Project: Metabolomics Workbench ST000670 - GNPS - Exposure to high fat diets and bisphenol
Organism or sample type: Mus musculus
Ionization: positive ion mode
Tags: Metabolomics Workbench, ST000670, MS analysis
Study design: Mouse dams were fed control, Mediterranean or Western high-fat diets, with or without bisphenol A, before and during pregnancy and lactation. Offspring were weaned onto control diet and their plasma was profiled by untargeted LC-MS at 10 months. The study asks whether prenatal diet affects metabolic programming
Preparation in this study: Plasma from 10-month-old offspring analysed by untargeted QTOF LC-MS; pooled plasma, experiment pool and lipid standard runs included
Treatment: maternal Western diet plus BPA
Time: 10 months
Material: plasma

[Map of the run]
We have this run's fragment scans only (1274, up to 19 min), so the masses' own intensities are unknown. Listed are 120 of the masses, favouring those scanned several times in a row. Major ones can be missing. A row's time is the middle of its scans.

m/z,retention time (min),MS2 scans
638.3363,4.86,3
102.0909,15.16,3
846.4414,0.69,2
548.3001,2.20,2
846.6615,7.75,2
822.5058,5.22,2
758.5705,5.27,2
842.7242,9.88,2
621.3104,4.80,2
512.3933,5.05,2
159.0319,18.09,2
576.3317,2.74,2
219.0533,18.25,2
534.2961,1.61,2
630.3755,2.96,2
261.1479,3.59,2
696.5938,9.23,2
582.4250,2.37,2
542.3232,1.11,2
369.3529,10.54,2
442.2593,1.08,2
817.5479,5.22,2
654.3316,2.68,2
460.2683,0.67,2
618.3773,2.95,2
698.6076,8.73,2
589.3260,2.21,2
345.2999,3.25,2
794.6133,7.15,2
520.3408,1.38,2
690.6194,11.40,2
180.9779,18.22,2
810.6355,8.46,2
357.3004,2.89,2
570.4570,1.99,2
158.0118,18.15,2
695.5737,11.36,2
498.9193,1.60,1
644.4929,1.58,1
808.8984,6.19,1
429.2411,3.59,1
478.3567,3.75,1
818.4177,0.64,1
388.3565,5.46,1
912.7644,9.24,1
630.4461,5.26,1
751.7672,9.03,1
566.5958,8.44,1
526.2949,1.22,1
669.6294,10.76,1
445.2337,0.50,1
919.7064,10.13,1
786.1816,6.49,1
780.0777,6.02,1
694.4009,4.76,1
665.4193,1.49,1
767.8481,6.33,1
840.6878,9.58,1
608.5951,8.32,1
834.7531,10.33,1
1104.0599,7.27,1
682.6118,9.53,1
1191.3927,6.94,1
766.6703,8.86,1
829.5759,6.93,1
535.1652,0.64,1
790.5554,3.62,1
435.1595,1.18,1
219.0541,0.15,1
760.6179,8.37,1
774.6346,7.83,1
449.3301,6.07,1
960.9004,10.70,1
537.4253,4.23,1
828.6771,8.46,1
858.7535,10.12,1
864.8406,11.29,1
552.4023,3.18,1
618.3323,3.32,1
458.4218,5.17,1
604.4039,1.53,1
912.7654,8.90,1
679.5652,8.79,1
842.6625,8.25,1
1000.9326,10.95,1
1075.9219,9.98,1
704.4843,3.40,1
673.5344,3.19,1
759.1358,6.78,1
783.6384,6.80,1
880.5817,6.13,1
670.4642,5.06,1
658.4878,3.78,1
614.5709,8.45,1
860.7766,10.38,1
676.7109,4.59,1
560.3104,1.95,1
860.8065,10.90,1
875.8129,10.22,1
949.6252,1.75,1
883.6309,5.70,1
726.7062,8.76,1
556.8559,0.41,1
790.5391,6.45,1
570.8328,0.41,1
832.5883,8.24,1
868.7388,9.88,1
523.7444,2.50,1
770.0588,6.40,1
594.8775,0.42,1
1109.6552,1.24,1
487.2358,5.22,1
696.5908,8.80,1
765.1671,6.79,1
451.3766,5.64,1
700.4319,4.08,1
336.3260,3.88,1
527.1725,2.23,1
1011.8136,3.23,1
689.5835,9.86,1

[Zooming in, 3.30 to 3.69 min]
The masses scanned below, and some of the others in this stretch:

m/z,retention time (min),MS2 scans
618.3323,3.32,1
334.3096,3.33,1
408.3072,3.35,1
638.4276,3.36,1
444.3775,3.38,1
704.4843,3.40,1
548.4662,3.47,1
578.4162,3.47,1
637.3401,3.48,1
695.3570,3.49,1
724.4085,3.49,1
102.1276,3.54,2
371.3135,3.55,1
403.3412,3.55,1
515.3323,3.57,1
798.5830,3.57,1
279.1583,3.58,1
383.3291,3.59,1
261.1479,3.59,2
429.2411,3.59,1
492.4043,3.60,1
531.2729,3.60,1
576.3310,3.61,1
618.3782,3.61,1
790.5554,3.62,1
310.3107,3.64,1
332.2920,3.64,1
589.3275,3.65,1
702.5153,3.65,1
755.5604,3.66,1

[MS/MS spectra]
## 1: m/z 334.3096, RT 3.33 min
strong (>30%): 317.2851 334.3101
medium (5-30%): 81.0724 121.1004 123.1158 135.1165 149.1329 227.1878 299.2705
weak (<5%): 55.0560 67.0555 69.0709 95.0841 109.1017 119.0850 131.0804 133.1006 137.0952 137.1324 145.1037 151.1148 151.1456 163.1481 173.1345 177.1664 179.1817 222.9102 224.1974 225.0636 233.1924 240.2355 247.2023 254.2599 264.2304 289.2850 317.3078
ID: Composition C22H40NO+; not identified further.
Peak assignments:
334.3101 precursor
317.2851 C22H37O+ (loss of NH3)
299.2705 C22H35+ (loss of H2O + NH3)
264.2304 C17H30NO+ (loss of C5H10)
163.1481 C12H19+
149.1329 C11H17+
137.1324 C10H17+
137.0952 C9H13O+
135.1165 C10H15+
133.1006 C10H13+
123.1158 C9H15+
121.1004 C9H13+
119.0850 C9H11+
109.1017 C8H13+
95.0841 C7H11+
69.0709 C5H9+
67.0555 C5H7+

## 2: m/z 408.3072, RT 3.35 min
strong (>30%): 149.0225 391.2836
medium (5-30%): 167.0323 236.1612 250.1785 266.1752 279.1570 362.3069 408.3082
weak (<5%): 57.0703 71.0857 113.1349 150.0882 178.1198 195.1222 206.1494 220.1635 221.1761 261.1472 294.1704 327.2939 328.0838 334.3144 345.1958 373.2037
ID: C24H42NO4+; most likely C24H38O4 as [M+NH4]+. No structure assigned. Class: Benzene and substituted derivatives.
Peak assignments:
408.3082 precursor
391.2836 C24H39O4+ (loss of NH3)
362.3069 C23H40NO2+ (loss of CH2O2)
279.1570 C16H23O4+
266.1752 C15H24NO3+
250.1785 C15H24NO2+
221.1761 C11H25O4+
149.0225 C8H5O3+
71.0857 C5H11+

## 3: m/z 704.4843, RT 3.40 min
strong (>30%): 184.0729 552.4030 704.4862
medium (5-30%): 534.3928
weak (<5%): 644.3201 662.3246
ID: Tentatively the lipid PS 31:0 (C37H72NO10P, [M+H-H2O]+).
Peak assignments:
704.4862 precursor
534.3928 C28H57NO6P+
184.0729 C5H15NO4P+

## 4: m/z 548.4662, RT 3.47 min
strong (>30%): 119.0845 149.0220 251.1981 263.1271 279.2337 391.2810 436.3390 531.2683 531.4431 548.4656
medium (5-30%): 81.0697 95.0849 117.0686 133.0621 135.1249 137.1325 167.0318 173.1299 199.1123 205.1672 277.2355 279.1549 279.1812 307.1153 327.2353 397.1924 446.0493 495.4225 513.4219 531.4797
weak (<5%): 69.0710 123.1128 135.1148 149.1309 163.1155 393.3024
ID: Small ions: 137.1325 C10H17+, 81.0697 C6H9+.

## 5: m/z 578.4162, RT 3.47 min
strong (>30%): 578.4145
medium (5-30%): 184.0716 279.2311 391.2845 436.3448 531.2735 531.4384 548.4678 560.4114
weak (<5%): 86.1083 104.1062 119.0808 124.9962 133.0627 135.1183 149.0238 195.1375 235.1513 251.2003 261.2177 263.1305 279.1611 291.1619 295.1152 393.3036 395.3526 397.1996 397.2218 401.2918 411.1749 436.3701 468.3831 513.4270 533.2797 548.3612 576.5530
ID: LPC 22:1, C30H60NO7P, [M+H]+; lysophosphatidylcholine by its class-specific fragments.
Peak assignments:
578.4145 precursor
560.4114 C30H59NO6P+ (loss of H2O)
468.3831 C24H55NO5P+
395.3526 C25H47O3+
279.2311 C18H31O2+
251.2003 C16H27O2+
184.0716 C5H15NO4P+
149.0238 C8H5O3+
104.1062 C5H14NO+

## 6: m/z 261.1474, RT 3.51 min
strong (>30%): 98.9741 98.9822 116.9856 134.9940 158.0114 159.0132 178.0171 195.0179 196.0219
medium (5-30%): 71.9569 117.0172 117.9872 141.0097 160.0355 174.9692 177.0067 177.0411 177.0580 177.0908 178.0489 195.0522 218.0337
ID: Tentative composition C16H21O3+. This scan alone may not settle the call. Some main peaks are unassigned, so the spectrum may be mixed.

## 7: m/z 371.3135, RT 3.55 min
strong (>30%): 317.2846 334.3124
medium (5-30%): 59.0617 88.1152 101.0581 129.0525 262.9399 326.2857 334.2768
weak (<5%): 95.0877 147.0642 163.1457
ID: Composition C22H43O4+; not identified further. This scan alone may not settle the call. Some main peaks are unassigned, so the spectrum may be mixed.

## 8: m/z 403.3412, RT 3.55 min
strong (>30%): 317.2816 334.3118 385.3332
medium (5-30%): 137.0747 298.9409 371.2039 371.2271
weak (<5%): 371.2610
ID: C23H47O5+; most likely C23H46O5 as [M+H]+. No structure assigned. This scan alone may not settle the call.
Possible structures for C23H46O5 [M+H]+ (probability):
[3-hydroxy-2,2-bis(hydroxymethyl)propyl] octadecanoate, CCCCCCCCCCCCCCCCCC(=O)OCC(CO)(CO)CO: 0.13
[2-hydroxy-3-(2-hydroxyethoxy)propyl] octadecanoate, CCCCCCCCCCCCCCCCCC(=O)OCC(O)COCCO: 0.07
something else: 0.80
Peak assignments:
385.3332 C23H45O4+ (loss of H2O)
317.2816 C22H37O+

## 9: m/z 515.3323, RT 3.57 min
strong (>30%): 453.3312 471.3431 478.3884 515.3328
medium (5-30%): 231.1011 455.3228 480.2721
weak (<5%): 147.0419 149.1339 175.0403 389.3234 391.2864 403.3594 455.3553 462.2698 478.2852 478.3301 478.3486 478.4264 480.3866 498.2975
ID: Tentative composition C29H48NaO6+. This scan alone may not settle the call.
Peak assignments:
515.3328 precursor
471.3431 C28H48NaO4+ (loss of CO2)
453.3312 C28H46NaO3+ (loss of CH2O3)

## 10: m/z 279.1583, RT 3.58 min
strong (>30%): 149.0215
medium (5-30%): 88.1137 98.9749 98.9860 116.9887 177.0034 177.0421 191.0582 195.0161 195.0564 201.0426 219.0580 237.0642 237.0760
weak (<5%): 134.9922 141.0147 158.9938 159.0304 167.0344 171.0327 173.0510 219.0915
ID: Tentative composition C16H23O4+. Some main peaks are unassigned, so the spectrum may be mixed.

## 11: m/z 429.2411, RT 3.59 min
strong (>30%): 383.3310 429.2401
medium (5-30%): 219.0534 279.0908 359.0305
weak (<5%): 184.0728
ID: Tentative composition C22H38O6P+. Possibly formed in the source. Some main peaks are unassigned, so the spectrum may be mixed.

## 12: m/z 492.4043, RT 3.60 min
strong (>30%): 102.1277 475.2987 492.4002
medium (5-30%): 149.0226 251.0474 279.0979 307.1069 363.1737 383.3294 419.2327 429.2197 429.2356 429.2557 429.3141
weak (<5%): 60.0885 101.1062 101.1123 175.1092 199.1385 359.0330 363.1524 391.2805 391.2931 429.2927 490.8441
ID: Tentative composition C30H54NO4+. This scan alone may not settle the call.

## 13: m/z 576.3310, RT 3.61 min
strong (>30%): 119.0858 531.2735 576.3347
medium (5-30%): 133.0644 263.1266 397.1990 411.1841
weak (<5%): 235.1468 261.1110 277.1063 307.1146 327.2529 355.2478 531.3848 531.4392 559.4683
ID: Neutral losses: C2H7N to 531.2735. Small ions: 119.0858 C9H11+.

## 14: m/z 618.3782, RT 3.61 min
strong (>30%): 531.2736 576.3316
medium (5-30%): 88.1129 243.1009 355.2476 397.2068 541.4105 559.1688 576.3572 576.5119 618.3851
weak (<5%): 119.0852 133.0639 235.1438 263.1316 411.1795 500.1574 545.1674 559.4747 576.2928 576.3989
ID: Neutral losses: C3H6 to 576.3316. Small ions: 88.1129 C5H14N+.

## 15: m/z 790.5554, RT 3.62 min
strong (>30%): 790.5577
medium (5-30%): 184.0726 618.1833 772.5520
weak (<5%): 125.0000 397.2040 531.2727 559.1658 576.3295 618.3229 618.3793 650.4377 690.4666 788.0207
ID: Tentative composition C42H81NO10P+. Class: Glycerophospholipids.
Peak assignments:
790.5577 precursor
772.5520 C42H79NO9P+ (loss of H2O)
618.3793 C31H57NO9P+
576.3295 C28H51NO9P+
184.0726 C5H15NO4P+

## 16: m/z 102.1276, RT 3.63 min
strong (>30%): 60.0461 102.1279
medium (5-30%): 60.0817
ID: C6H16N+; most likely C6H15N as [M+H]+. No structure assigned.

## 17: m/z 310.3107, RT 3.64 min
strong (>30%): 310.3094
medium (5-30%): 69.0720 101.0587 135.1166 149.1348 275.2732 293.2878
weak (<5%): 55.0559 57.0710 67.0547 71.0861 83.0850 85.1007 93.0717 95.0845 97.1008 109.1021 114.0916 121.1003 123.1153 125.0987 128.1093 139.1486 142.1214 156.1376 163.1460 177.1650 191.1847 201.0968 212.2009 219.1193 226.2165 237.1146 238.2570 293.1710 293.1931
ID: Tentatively the lipid FA 20:1 amide (C20H39NO, [M+H]+).

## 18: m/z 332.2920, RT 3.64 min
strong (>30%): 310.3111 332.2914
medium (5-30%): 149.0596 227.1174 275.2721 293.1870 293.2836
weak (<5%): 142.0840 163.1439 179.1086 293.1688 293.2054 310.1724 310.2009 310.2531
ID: Elutes with scan 17, and the two masses fit one molecule, C20H39NO, as [M+H]+ there and [M+Na]+ here. So this ion is probably C20H39NNaO+.

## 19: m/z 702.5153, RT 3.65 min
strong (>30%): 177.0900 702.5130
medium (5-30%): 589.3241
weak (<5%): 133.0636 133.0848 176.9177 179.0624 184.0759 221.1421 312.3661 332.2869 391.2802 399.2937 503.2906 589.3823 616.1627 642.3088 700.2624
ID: [M+H]+ of C39H67N5O6; probably Soblidotin, CCC(C)C(C(CC(=O)N1CCCC1C(OC)C(C)C(=O)NCCc1ccccc1)OC)N(C)C(=O)C(NC(=O)C(C(C)C)N(C)C)C(C)C or a near isomer. This scan alone may not settle the call.
Possible structures for C39H67N5O6 [M+H]+ (probability):
Soblidotin, CCC(C)C(C(CC(=O)N1CCCC1C(OC)C(C)C(=O)NCCc1ccccc1)OC)N(C)C(=O)C(NC(=O)C(C(C)C)N(C)C)C(C)C: 0.11
something else: 0.89
Peak assignments:
702.5130 precursor
503.2906 C26H39N4O6+
391.2802 C19H39N2O6+
177.0900 C11H13O2+

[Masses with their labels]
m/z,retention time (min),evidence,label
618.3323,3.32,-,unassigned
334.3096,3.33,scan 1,C22H40NO+
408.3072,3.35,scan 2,probably C24H38O4 [M+NH4]+
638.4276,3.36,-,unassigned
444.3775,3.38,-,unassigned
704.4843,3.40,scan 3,"tentatively PS 31:0, C37H72NO10P [M+H-H2O]+"
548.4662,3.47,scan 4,unassigned
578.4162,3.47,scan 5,"LPC 22:1, C30H60NO7P [M+H]+"
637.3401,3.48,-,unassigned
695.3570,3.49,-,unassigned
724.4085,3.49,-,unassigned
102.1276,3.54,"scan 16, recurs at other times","probably C6H15N [M+H]+ (perhaps background, or a peak's tail)"
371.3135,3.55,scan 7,probably C22H43O4+ (the spectrum may be mixed)
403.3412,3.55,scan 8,probably C23H46O5 [M+H]+
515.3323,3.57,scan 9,tentatively C29H48NaO6+
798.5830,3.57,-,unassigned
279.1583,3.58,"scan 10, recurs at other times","tentatively C16H23O4+ (the spectrum may be mixed) (perhaps background, or a peak's tail)"
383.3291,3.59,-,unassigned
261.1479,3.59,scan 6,tentatively C16H21O3+ (the spectrum may be mixed)
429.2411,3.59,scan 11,tentatively C22H38O6P+ (the spectrum may be mixed)
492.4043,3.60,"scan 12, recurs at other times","tentatively C30H54NO4+ (perhaps background, or a peak's tail)"
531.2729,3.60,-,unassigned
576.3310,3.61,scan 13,unassigned
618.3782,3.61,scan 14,unassigned
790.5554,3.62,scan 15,tentatively C42H81NO10P+
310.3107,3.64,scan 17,"tentatively FA 20:1 amide, C20H39NO [M+H]+"
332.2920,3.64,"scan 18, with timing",probably [M+Na]+ of the molecule that gives 310.3107 (tentatively FA 20:1 amide)
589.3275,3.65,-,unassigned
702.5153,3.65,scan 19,"likely Soblidotin or an isomer, C39H67N5O6 [M+H]+"
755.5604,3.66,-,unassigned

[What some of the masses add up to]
- At 3.64 min, 2 masses probably come from one molecule, tentatively FA 20:1 amide (C20H39NO): 310.3107 [M+H]+ and 332.2920 [M+Na]+.